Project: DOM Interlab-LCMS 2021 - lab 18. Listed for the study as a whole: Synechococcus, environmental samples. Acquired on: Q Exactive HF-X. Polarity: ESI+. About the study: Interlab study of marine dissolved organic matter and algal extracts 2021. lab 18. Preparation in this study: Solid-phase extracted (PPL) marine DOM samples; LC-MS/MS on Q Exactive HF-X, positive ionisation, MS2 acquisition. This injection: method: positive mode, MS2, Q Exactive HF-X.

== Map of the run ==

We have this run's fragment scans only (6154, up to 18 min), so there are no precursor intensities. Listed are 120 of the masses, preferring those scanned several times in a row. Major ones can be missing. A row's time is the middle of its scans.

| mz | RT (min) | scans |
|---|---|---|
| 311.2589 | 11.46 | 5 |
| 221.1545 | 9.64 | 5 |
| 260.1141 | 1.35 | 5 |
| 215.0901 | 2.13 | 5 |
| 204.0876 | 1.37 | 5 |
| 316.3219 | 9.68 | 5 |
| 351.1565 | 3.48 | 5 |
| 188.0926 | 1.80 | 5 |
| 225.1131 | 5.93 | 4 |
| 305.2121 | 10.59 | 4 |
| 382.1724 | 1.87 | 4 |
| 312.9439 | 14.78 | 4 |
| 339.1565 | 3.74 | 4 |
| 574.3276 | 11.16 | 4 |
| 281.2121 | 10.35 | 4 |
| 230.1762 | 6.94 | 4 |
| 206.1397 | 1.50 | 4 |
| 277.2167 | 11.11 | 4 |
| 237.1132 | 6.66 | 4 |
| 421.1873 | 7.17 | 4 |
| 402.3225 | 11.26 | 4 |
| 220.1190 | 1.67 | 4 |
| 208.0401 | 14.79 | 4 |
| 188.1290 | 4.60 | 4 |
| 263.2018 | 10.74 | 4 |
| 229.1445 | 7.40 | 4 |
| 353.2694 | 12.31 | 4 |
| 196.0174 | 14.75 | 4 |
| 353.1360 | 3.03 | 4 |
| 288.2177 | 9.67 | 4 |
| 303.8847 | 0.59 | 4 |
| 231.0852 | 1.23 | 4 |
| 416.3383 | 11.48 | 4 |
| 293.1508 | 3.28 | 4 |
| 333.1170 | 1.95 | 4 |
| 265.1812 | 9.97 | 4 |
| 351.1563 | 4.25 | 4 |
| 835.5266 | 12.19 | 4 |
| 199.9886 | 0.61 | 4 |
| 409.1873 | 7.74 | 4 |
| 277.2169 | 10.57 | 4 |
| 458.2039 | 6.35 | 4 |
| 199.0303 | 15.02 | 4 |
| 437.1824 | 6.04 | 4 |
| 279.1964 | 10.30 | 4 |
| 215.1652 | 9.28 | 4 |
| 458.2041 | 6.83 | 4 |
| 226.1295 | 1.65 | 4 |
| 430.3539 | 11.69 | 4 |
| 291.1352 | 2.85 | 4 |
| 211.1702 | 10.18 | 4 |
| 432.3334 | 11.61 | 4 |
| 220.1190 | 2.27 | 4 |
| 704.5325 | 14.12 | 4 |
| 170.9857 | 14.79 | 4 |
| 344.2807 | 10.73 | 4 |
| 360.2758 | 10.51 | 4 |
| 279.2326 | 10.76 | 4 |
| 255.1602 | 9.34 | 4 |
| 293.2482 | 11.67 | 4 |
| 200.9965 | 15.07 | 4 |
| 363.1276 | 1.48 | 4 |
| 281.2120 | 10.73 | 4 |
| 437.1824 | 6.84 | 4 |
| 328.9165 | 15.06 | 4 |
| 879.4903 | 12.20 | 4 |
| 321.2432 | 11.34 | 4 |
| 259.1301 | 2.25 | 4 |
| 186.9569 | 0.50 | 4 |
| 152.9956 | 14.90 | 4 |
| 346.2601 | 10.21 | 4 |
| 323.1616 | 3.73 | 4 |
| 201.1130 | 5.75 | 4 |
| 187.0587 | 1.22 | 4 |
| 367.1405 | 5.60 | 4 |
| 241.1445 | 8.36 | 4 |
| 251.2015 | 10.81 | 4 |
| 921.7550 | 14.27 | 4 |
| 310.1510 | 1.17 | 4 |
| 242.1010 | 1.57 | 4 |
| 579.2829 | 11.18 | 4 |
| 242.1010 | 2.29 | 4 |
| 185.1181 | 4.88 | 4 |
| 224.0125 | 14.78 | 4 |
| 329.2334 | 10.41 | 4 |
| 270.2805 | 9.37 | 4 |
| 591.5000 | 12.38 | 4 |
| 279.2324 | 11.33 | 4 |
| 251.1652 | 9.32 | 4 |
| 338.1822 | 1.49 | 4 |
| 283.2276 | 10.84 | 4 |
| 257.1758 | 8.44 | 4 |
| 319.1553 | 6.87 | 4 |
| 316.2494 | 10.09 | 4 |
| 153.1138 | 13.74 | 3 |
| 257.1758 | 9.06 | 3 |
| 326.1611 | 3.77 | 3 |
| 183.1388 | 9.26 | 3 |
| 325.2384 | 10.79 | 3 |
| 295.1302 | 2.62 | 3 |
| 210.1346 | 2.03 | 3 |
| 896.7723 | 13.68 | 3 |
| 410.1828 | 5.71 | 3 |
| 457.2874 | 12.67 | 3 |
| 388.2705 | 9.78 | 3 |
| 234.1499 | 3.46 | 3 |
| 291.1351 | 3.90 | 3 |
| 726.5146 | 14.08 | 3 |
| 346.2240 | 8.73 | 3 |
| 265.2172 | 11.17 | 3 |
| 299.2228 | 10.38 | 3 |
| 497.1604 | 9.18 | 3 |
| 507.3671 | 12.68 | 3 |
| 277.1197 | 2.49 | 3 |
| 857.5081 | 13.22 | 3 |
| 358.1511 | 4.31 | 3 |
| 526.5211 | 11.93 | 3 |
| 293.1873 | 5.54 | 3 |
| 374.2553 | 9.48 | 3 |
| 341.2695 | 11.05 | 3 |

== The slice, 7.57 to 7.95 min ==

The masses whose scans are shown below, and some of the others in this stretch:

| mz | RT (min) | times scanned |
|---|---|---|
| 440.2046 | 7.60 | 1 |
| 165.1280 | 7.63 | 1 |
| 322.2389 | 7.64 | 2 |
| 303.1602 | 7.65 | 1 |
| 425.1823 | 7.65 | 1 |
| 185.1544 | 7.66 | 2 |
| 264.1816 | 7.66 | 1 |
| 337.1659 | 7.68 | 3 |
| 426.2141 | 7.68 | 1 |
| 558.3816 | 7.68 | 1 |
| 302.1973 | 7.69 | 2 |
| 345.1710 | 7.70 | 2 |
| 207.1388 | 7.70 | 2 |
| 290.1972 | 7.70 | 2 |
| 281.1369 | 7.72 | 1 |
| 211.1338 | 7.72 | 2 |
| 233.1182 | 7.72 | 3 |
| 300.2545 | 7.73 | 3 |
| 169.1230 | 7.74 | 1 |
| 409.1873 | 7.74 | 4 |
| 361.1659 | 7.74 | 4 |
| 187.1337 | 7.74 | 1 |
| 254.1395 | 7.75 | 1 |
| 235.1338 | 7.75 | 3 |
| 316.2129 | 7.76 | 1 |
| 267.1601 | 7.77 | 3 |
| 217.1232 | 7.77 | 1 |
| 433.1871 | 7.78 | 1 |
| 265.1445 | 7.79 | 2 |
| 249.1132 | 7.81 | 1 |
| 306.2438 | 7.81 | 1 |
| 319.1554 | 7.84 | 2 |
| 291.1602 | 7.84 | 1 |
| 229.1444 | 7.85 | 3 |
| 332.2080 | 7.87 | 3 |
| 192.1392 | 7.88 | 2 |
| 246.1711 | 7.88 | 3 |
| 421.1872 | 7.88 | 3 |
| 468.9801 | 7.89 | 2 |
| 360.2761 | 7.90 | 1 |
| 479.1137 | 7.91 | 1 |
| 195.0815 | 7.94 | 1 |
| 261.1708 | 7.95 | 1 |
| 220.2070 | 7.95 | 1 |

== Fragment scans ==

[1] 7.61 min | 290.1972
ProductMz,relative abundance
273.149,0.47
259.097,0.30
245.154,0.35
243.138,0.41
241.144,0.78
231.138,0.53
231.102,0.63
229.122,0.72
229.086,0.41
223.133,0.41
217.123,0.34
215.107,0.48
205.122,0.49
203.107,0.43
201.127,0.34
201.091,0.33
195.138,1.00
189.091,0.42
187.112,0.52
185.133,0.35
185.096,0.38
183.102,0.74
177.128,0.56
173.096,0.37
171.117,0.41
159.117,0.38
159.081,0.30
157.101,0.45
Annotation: C14H28NO5+; most likely C14H24O5 as [M+NH4]+. No structure assigned.

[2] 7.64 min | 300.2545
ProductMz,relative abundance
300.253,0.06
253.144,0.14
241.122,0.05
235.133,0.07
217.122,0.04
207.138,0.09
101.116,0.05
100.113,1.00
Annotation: C17H34NO3+; most likely C17H33NO3 as [M+H]+. No structure assigned. (p = 0.78).
Peaks: 100.113 C6H14N+; 300.253 C17H34NO3+ precursor

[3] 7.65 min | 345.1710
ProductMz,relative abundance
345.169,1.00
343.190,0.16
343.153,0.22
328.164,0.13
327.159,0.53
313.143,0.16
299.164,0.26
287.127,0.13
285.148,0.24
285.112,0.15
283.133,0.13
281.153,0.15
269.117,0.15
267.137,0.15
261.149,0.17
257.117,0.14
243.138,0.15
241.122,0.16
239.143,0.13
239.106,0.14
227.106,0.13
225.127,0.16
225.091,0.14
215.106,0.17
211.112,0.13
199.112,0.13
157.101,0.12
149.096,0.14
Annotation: Ion formula C20H25O5+; adduct and structure open. (p = 0.99).
Peaks: 149.096 C10H13O+ (C10H12O4 lost); 157.101 C12H13+ (C8H12O5 lost); 199.112 C14H15O+ (C6H10O4 lost); 211.112 C15H15O+ (C5H10O4 lost); 215.106 C14H15O2+ (C6H10O3 lost); 225.091 C15H13O2+ (C5H12O3 lost); 225.127 C16H17O+ (C4H8O4 lost); 227.106 C15H15O2+ (C5H10O3 lost); 239.106 C16H15O2+ (C4H10O3 lost); 239.143 C17H19O+ (C3H6O4 lost); 241.122 C16H17O2+ (C4H8O3 lost); 243.138 C16H19O2+ (C4H6O3 lost); 257.117 C16H17O3+ (C4H8O2 lost); 261.149 C16H21O3+ (C4H4O2 lost); 267.137 C18H19O2+ (C2H6O3 lost); 269.117 C17H17O3+ (C3H8O2 lost); 281.153 C19H21O2+ (CH2O2 + H2O lost); 283.133 C18H19O3+ (C2H6O2 lost); 285.112 C17H17O4+ (C3H8O lost); 285.148 C18H21O3+ (C2H4O2 lost); 287.127 C17H19O4+ (C3H6O lost); 299.164 C19H23O3+ (CH2O2 lost); 313.143 C19H21O4+ (CH4O lost); 327.159 C20H23O4+ (H2O lost); 345.169 C20H25O5+ precursor

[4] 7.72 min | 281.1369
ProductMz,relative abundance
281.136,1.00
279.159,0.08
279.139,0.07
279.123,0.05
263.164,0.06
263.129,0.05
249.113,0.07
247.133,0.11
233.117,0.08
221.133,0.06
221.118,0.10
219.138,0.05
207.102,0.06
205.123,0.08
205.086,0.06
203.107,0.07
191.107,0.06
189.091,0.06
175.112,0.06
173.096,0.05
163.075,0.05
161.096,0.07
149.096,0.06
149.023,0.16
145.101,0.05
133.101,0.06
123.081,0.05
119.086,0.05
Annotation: Tentative composition C13H22NaO5+. (p = 0.61).
Peaks: 119.086 C9H11+; 123.081 C8H11O+ (C5H11NaO4 lost); 133.101 C10H13+; 145.101 C11H13+; 149.096 C10H13O+; 161.096 C11H13O+; 163.075 C10H11O2+; 173.096 C12H13O+; 175.112 C12H15O+; 189.091 C12H13O2+; 191.107 C12H15O2+; 203.107 C13H15O2+; 205.123 C13H17O2+; 207.102 C12H15O3+; 221.118 C13H17O3+; 281.136 C13H22NaO5+ precursor

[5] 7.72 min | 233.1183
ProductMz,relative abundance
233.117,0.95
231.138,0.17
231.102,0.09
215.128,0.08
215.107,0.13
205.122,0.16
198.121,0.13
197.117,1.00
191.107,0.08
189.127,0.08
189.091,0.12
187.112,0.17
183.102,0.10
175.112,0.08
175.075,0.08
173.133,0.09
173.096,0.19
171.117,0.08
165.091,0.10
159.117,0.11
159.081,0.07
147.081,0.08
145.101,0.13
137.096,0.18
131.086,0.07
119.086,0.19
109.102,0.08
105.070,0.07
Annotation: Ion formula C14H17O3+; adduct and structure open. (p = 1.00).
Peaks: 105.070 C8H9+ (C6H8O3 lost); 109.102 C8H13+ (C6H4O3 lost); 119.086 C9H11+ (C5H6O3 lost); 131.086 C10H11+ (C4H6O3 lost); 137.096 C9H13O+ (C5H4O2 lost); 145.101 C11H13+ (C3H4O3 lost); 147.081 C10H11O+ (C4H6O2 lost); 159.081 C11H11O+ (C3H6O2 lost); 159.117 C12H15+ (C2H2O3 lost); 165.091 C10H13O2+ (C4H4O lost); 171.117 C13H15+ (CH2O3 lost); 173.096 C12H13O+ (C2H4O2 lost); 175.075 C11H11O2+ (C3H6O lost); 175.112 C12H15O+ (C2H2O2 lost); 183.102 C10H15O3+ (C4H2 lost); 187.112 C13H15O+ (CH2O2 lost); 189.091 C12H13O2+ (C2H4O lost); 189.127 C13H17O+ (CO2 lost); 191.107 C12H15O2+ (C2H2O lost); 205.122 C13H17O2+ (CO lost); 215.107 C14H15O2+ (H2O lost); 233.117 C14H17O3+ precursor

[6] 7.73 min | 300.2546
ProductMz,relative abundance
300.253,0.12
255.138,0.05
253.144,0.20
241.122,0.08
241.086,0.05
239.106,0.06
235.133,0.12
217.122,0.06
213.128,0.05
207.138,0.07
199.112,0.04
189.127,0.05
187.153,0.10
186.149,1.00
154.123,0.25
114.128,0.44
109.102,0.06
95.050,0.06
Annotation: Tentative composition C17H34NO3+. This scan alone may not settle the call. (p = 0.84).
Peaks: 95.050 C6H7O+; 109.102 C8H13+ (C9H21NO3 lost); 114.128 C7H16N+ (C10H18O3 lost); 154.123 C9H16NO+ (C8H18O2 lost); 186.149 C10H20NO2+ (C7H14O lost); 300.253 C17H34NO3+ precursor

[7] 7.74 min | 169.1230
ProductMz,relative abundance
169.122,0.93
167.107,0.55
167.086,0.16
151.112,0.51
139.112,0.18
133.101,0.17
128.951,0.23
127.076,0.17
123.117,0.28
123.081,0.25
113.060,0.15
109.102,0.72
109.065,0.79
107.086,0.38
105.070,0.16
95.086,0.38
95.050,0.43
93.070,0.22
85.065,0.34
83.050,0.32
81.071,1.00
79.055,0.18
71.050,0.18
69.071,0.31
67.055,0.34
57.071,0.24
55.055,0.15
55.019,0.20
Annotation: Ion formula C10H17O2+; adduct and structure open. (p = 1.00).
Peaks: 55.019 C3H3O+ (C7H14O lost); 55.055 C4H7+ (C6H10O2 lost); 57.071 C4H9+ (C6H8O2 lost); 67.055 C5H7+ (C5H10O2 lost); 69.071 C5H9+ (C5H8O2 lost); 71.050 C4H7O+ (C6H10O lost); 79.055 C6H7+ (C4H10O2 lost); 81.071 C6H9+ (C4H8O2 lost); 83.050 C5H7O+ (C5H10O lost); 85.065 C5H9O+ (C5H8O lost); 93.070 C7H9+ (C3H8O2 lost); 95.050 C6H7O+ (C4H10O lost); 95.086 C7H11+ (C3H6O2 lost); 105.070 C8H9+; 107.086 C8H11+ (C2H6O2 lost); 109.065 C7H9O+ (C3H8O lost); 109.102 C8H13+ (C2H4O2 lost); 113.060 C6H9O2+ (C4H8 lost); 123.081 C8H11O+ (C2H6O lost); 123.117 C9H15+ (CH2O2 lost); 127.076 C7H11O2+ (C3H6 lost); 133.101 C10H13+ (2 H2O lost); 139.112 C9H15O+ (CH2O lost); 151.112 C10H15O+ (H2O lost); 169.122 C10H17O2+ precursor

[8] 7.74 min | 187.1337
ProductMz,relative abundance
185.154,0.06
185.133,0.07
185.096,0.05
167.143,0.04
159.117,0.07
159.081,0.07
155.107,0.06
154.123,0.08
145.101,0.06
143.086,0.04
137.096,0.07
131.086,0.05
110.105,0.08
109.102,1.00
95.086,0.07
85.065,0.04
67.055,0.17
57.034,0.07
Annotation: C10H19O3+; most likely C10H18O3 as [M+H]+. No structure assigned. (p = 0.86).
Peaks: 57.034 C3H5O+ (C7H14O2 lost); 67.055 C5H7+ (C5H12O3 lost); 85.065 C5H9O+ (C5H10O2 lost); 95.086 C7H11+ (C3H8O3 lost); 109.102 C8H13+ (C2H6O3 lost); 137.096 C9H13O+; 155.107 C9H15O2+ (CH4O lost)

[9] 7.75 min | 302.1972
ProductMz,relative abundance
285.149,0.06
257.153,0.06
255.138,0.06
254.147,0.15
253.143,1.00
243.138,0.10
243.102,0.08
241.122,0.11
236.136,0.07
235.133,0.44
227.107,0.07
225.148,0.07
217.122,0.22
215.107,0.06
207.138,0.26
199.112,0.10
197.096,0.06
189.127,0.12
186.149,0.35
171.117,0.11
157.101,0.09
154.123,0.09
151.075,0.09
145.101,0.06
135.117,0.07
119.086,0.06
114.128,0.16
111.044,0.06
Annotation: Ion formula C15H28NO5+; adduct and structure open. (p = 1.00).
Peaks: 111.044 C6H7O2+ (C9H21NO3 lost); 119.086 C9H11+; 135.117 C10H15+ (C5H13NO5 lost); 145.101 C11H13+; 151.075 C9H11O2+; 154.123 C9H16NO+ (C6H12O4 lost); 157.101 C12H13+; 171.117 C13H15+; 186.149 C10H20NO2+ (C5H8O3 lost); 189.127 C13H17O+; 199.112 C14H15O+; 207.138 C13H19O2+; 217.122 C14H17O2+; 225.148 C13H21O3+ (C2H7NO2 lost); 235.133 C14H19O3+; 253.143 C14H21O4+

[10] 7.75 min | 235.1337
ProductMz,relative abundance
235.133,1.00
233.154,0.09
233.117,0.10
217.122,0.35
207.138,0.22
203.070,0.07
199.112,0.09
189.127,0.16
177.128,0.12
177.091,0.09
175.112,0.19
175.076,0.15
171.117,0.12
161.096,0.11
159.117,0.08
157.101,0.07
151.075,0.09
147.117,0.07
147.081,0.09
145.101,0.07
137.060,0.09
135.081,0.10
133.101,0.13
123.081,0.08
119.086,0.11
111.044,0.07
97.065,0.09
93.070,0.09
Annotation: Ion formula C14H19O3+; adduct and structure open. (p = 1.00).
Peaks: 93.070 C7H9+ (C7H10O3 lost); 97.065 C6H9O+ (C8H10O2 lost); 111.044 C6H7O2+ (C8H12O lost); 119.086 C9H11+ (C5H8O3 lost); 123.081 C8H11O+ (C6H8O2 lost); 133.101 C10H13+ (C4H6O3 lost); 135.081 C9H11O+ (C5H8O2 lost); 137.060 C8H9O2+ (C6H10O lost); 145.101 C11H13+ (C3H6O3 lost); 147.081 C10H11O+ (C4H8O2 lost); 147.117 C11H15+ (C3H4O3 lost); 151.075 C9H11O2+ (C5H8O lost); 157.101 C12H13+ (C2H6O3 lost); 159.117 C12H15+ (C2H4O3 lost); 161.096 C11H13O+ (C3H6O2 lost); 171.117 C13H15+ (CH2O2 + H2O lost); 175.076 C11H11O2+ (C3H8O lost); 175.112 C12H15O+ (C2H4O2 lost); 177.091 C11H13O2+ (C3H6O lost); 177.128 C12H17O+ (C2H2O2 lost); 189.127 C13H17O+ (CH2O2 lost); 199.112 C14H15O+ (2 H2O lost); 207.138 C13H19O2+ (CO lost); 217.122 C14H17O2+ (H2O lost); 235.133 C14H19O3+ precursor

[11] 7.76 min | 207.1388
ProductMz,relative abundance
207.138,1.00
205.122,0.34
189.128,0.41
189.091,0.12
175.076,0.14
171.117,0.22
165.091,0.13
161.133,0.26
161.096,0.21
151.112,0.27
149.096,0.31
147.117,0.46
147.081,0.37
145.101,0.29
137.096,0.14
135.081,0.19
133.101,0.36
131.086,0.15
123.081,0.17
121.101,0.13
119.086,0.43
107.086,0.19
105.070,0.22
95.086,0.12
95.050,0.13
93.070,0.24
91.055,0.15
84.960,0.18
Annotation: Ion formula C13H19O2+; adduct and structure open. (p = 1.00).
Peaks: 91.055 C7H7+ (C6H12O2 lost); 93.070 C7H9+ (C6H10O2 lost); 95.050 C6H7O+ (C7H12O lost); 95.086 C7H11+ (C6H8O2 lost); 105.070 C8H9+ (C5H10O2 lost); 107.086 C8H11+ (C5H8O2 lost); 119.086 C9H11+ (C4H8O2 lost); 123.081 C8H11O+ (C5H8O lost); 131.086 C10H11+ (C3H8O2 lost); 133.101 C10H13+ (C3H6O2 lost); 135.081 C9H11O+ (C4H8O lost); 137.096 C9H13O+ (C4H6O lost); 145.101 C11H13+ (C2H6O2 lost); 147.081 C10H11O+ (C3H8O lost); 147.117 C11H15+ (C2H4O2 lost); 149.096 C10H13O+ (C3H6O lost); 151.112 C10H15O+ (C3H4O lost); 161.096 C11H13O+ (C2H6O lost); 161.133 C12H17+ (CH2O2 lost); 165.091 C10H13O2+ (C3H6 lost); 171.117 C13H15+ (2 H2O lost); 189.128 C13H17O+ (H2O lost); 207.138 C13H19O2+ precursor

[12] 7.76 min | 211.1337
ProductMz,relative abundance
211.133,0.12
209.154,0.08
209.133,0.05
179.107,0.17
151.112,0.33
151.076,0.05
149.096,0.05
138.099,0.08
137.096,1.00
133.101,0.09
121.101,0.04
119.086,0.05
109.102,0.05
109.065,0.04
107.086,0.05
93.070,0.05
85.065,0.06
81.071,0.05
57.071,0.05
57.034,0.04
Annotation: Ion formula C12H19O3+; adduct and structure open. (p = 1.00).
Peaks: 57.034 C3H5O+ (C9H14O2 lost); 57.071 C4H9+ (C8H10O3 lost); 81.071 C6H9+ (C6H10O3 lost); 85.065 C5H9O+ (C7H10O2 lost); 93.070 C7H9+ (C5H10O3 lost); 107.086 C8H11+ (C4H8O3 lost); 109.065 C7H9O+ (C5H10O2 lost); 109.102 C8H13+ (C4H6O3 lost); 119.086 C9H11+ (C3H8O3 lost); 133.101 C10H13+ (C2H6O3 lost); 137.096 C9H13O+ (C3H6O2 lost); 149.096 C10H13O+ (C2H6O2 lost); 151.076 C9H11O2+ (C3H8O lost); 151.112 C10H15O+ (C2H4O2 lost); 179.107 C11H15O2+ (CH4O lost); 211.133 C12H19O3+ precursor

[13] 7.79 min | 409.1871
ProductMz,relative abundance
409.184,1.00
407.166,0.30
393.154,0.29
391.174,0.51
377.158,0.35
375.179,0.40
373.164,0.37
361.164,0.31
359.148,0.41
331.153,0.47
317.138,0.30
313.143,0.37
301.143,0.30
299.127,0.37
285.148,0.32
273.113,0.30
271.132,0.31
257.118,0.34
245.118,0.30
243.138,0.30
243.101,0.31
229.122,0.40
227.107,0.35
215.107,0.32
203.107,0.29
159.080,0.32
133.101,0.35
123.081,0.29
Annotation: C21H29O8+; most likely C21H28O8 as [M+H]+. No structure assigned. (p = 0.85).
Peaks: 123.081 C8H11O+; 133.101 C10H13+; 159.080 C11H11O+; 203.107 C13H15O2+; 215.107 C14H15O2+ (C7H14O6 lost); 227.107 C15H15O2+ (C6H14O6 lost); 229.122 C15H17O2+ (C6H12O6 lost); 243.101 C15H15O3+ (C6H14O5 lost); 243.138 C16H19O2+ (C5H10O6 lost); 245.118 C15H17O3+ (C6H12O5 lost); 257.118 C16H17O3+ (C5H12O5 lost); 271.132 C17H19O3+ (C4H10O5 lost); 273.113 C16H17O4+ (C5H12O4 lost); 285.148 C18H21O3+ (C3H8O5 lost); 299.127 C18H19O4+; 301.143 C18H21O4+ (C3H8O4 lost); 313.143 C19H21O4+; 317.138 C18H21O5+ (C3H8O3 lost); 331.153 C19H23O5+ (C2H6O3 lost); 359.148 C20H23O6+; 361.164 C20H25O6+ (CH4O2 lost); 373.164 C21H25O6+ (2 H2O lost); 391.174 C21H27O7+ (H2O lost); 393.154 C20H25O8+ (CH4 lost); 409.184 C21H29O8+ precursor
Chance of each structure for C21H28O8 [M+H]+: COC1=CCC2CC3OC(=O)CC4(O)C(C)(O)C5OCOC5C(C2(C)C1=O)C34C: 0.06; COC1=CC(=O)C2CC3OC(=O)CC4C(C)(O)C(OC)C(O)C(C2(C)C1=O)C34C: 0.06; none of these: 0.88

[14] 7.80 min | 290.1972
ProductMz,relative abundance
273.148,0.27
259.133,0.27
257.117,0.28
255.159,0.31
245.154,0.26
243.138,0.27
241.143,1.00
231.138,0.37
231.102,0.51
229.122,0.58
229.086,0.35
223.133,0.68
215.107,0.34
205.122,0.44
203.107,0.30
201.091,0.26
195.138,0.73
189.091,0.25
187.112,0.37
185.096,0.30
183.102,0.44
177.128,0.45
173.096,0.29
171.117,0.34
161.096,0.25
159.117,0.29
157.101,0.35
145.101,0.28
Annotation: C14H28NO5+; most likely C14H24O5 as [M+NH4]+. No structure assigned.

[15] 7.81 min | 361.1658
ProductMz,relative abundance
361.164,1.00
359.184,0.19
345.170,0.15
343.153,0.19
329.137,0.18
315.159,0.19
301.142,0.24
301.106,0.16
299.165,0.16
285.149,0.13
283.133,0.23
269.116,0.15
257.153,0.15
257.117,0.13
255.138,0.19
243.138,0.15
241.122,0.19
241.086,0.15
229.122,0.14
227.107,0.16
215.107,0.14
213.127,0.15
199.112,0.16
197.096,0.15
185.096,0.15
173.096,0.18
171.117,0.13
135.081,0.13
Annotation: C20H25O6+; most likely C20H24O6 as [M+H]+. No structure assigned. (p = 1.00).
Peaks: 135.081 C9H11O+; 171.117 C13H15+ (C7H10O6 lost); 173.096 C12H13O+ (C8H12O5 lost); 185.096 C13H13O+ (C7H12O5 lost); 197.096 C14H13O+ (C6H12O5 lost); 199.112 C14H15O+ (C6H10O5 lost); 213.127 C15H17O+ (C5H8O5 lost); 215.107 C14H15O2+ (C6H10O4 lost); 227.107 C15H15O2+ (C5H10O4 lost); 229.122 C15H17O2+ (C5H8O4 lost); 241.086 C15H13O3+ (C5H12O3 lost); 241.122 C16H17O2+ (C4H8O4 lost); 243.138 C16H19O2+ (C4H6O4 lost); 255.138 C17H19O2+ (C3H6O4 lost); 257.117 C16H17O3+ (C4H8O3 lost); 257.153 C17H21O2+ (C3H4O4 lost); 269.116 C17H17O3+ (C3H8O3 lost); 283.133 C18H19O3+ (C2H6O3 lost); 285.149 C18H21O3+ (C2H4O3 lost); 299.165 C19H23O3+ (CH2O3 lost); 301.106 C17H17O5+ (C3H8O lost); 315.159 C19H23O4+ (CH2O2 lost); 343.153 C20H23O5+ (H2O lost); 361.164 C20H25O6+ precursor
Chance of each structure for C20H24O6 [M+H]+: Triptolide, CC(C)C12OC1C1OC13C1(C)CCC4=C(COC4=O)C1CC1OC13C2O: 0.29; C=C1CC23CC1(O)CCC2C12CC4OC4C(C)(C(=O)O1)C2C3C(=O)OC: 0.10; COC(=O)C12C(=O)CCCC1CC(=O)C1=C2CCC2(C)C(=O)CCC12O: 0.05; none of these: 0.56

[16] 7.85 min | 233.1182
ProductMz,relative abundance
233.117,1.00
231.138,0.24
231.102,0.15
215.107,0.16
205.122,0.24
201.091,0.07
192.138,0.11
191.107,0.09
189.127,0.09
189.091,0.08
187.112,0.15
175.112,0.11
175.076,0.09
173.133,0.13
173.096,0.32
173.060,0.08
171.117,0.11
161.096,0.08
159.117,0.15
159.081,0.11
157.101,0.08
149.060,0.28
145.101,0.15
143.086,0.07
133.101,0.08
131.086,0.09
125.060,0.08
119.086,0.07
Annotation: Ion formula C14H17O3+; adduct and structure open. (p = 1.00).
Peaks: 119.086 C9H11+ (C5H6O3 lost); 125.060 C7H9O2+ (C7H8O lost); 131.086 C10H11+ (C4H6O3 lost); 133.101 C10H13+ (C4H4O3 lost); 143.086 C11H11+ (C3H6O3 lost); 145.101 C11H13+ (C3H4O3 lost); 149.060 C9H9O2+ (C5H8O lost); 157.101 C12H13+ (C2H4O3 lost); 159.081 C11H11O+ (C3H6O2 lost); 159.117 C12H15+ (C2H2O3 lost); 161.096 C11H13O+ (C3H4O2 lost); 171.117 C13H15+ (CH2O3 lost); 173.060 C11H9O2+ (C3H8O lost); 173.096 C12H13O+ (C2H4O2 lost); 175.076 C11H11O2+ (C3H6O lost); 175.112 C12H15O+ (C2H2O2 lost); 187.112 C13H15O+ (CH2O2 lost); 189.091 C12H13O2+ (C2H4O lost); 189.127 C13H17O+ (CO2 lost); 191.107 C12H15O2+ (C2H2O lost); 201.091 C13H13O2+ (CH4O lost); 205.122 C13H17O2+ (CO lost); 215.107 C14H15O2+ (H2O lost); 233.117 C14H17O3+ precursor

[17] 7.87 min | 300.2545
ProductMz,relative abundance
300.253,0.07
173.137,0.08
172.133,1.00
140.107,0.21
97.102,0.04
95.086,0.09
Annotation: Ion formula C17H34NO3+; adduct and structure open. (p = 0.95).
Peaks: 95.086 C7H11+; 97.102 C7H13+; 140.107 C8H14NO+ (C9H20O2 lost); 172.133 C9H18NO2+ (C8H16O lost); 300.253 C17H34NO3+ precursor

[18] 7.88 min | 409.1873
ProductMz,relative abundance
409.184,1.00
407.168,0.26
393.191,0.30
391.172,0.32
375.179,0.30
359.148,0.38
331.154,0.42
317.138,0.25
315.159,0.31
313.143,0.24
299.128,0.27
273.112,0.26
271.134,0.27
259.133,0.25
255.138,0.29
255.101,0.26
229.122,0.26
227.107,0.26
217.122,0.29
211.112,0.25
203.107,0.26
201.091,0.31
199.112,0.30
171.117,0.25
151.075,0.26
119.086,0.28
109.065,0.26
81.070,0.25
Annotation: Tentative composition C21H29O8+. (p = 0.81).
Peaks: 81.070 C6H9+; 109.065 C7H9O+; 119.086 C9H11+; 151.075 C9H11O2+; 171.117 C13H15+; 199.112 C14H15O+; 201.091 C13H13O2+; 203.107 C13H15O2+; 211.112 C15H15O+ (C6H14O7 lost); 217.122 C14H17O2+ (C7H12O6 lost); 227.107 C15H15O2+ (C6H14O6 lost); 229.122 C15H17O2+ (C6H12O6 lost); 255.138 C17H19O2+ (C4H10O6 lost); 259.133 C16H19O3+ (C5H10O5 lost); 271.134 C17H19O3+ (C4H10O5 lost); 273.112 C16H17O4+ (C5H12O4 lost); 299.128 C18H19O4+; 313.143 C19H21O4+; 315.159 C19H23O4+ (C2H6O4 lost); 317.138 C18H21O5+ (C3H8O3 lost); 331.154 C19H23O5+ (C2H6O3 lost); 359.148 C20H23O6+; 409.184 C21H29O8+ precursor

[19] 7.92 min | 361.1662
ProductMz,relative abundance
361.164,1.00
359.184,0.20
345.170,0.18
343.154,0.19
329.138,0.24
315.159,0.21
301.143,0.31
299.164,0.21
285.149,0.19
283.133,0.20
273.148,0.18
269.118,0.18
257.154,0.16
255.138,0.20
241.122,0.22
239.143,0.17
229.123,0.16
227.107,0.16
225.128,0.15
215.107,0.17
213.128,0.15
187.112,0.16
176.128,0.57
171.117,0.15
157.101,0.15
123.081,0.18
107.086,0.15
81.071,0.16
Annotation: C20H25O6+; most likely C20H24O6 as [M+H]+. No structure assigned. (p = 0.84).
Peaks: 81.071 C6H9+; 107.086 C8H11+; 123.081 C8H11O+; 157.101 C12H13+; 171.117 C13H15+ (C7H10O6 lost); 187.112 C13H15O+ (C7H10O5 lost); 213.128 C15H17O+ (C5H8O5 lost); 215.107 C14H15O2+ (C6H10O4 lost); 225.128 C16H17O+ (C4H8O5 lost); 227.107 C15H15O2+ (C5H10O4 lost); 229.123 C15H17O2+ (C5H8O4 lost); 239.143 C17H19O+ (C3H6O5 lost); 241.122 C16H17O2+ (C4H8O4 lost); 255.138 C17H19O2+ (C3H6O4 lost); 257.154 C17H21O2+ (C3H4O4 lost); 269.118 C17H17O3+ (C3H8O3 lost); 273.148 C17H21O3+ (C3H4O3 lost); 283.133 C18H19O3+ (C2H6O3 lost); 285.149 C18H21O3+ (C2H4O3 lost); 299.164 C19H23O3+ (CH2O3 lost); 301.143 C18H21O4+ (C2H4O2 lost); 315.159 C19H23O4+ (CH2O2 lost); 329.138 C19H21O5+ (CH4O lost); 343.154 C20H23O5+ (H2O lost); 361.164 C20H25O6+ precursor

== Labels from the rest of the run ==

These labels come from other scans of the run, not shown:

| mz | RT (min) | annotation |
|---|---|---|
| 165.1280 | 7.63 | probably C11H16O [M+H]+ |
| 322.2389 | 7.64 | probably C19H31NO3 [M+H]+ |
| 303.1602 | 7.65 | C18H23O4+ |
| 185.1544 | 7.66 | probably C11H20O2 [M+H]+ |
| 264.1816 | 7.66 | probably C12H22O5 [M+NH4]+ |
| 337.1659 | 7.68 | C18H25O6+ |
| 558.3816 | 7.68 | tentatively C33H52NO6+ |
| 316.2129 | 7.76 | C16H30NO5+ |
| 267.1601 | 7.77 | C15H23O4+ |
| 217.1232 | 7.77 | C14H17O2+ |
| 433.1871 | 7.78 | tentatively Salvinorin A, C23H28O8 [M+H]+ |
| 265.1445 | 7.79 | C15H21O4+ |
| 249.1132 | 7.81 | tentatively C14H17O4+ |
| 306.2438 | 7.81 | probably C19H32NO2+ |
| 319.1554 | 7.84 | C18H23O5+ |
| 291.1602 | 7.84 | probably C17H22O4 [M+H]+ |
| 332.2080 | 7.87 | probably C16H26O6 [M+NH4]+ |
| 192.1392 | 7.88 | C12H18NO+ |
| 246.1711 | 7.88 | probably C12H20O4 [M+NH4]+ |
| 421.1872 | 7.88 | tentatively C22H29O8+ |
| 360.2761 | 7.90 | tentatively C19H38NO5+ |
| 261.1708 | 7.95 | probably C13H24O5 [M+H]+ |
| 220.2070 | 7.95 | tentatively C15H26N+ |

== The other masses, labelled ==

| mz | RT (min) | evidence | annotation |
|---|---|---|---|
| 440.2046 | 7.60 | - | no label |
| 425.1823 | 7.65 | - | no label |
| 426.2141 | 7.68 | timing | probably [M+NH4]+ of the molecule that gives 409.1873 (C21H28O8) |
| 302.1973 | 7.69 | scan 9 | C15H28NO5+ |
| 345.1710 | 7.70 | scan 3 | C20H25O5+ |
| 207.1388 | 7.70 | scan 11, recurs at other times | C13H19O2+ (perhaps background, or a peak's tail) |
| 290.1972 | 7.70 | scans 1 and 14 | probably C14H24O5 [M+NH4]+ |
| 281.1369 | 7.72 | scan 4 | tentatively C13H22NaO5+ |
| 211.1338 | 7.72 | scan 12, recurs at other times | C12H19O3+ (perhaps background, or a peak's tail) |
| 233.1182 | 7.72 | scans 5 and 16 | C14H17O3+ |
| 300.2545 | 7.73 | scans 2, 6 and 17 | probably C17H33NO3 [M+H]+ |
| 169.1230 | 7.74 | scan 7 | C10H17O2+ |
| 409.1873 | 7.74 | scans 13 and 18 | probably C21H28O8 [M+H]+ |
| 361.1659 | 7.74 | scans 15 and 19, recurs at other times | probably C20H24O6 [M+H]+ (perhaps background, or a peak's tail) |
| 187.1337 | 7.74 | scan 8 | probably C10H18O3 [M+H]+ |
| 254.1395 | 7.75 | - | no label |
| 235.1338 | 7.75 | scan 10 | C14H19O3+ |
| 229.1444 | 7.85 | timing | probably [M+H]+ of the molecule that gives 246.1711 (C12H20O4) |
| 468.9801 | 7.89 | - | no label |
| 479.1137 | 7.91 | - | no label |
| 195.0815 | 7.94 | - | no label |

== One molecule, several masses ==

- At 7.74 min, 2 masses probably come from one molecule, C21H28O8: 409.1873 [M+H]+ and 426.2141 [M+NH4]+.
- At 7.88 min, 2 masses probably come from one molecule, C12H20O4: 246.1711 [M+NH4]+ and 229.1444 [M+H]+.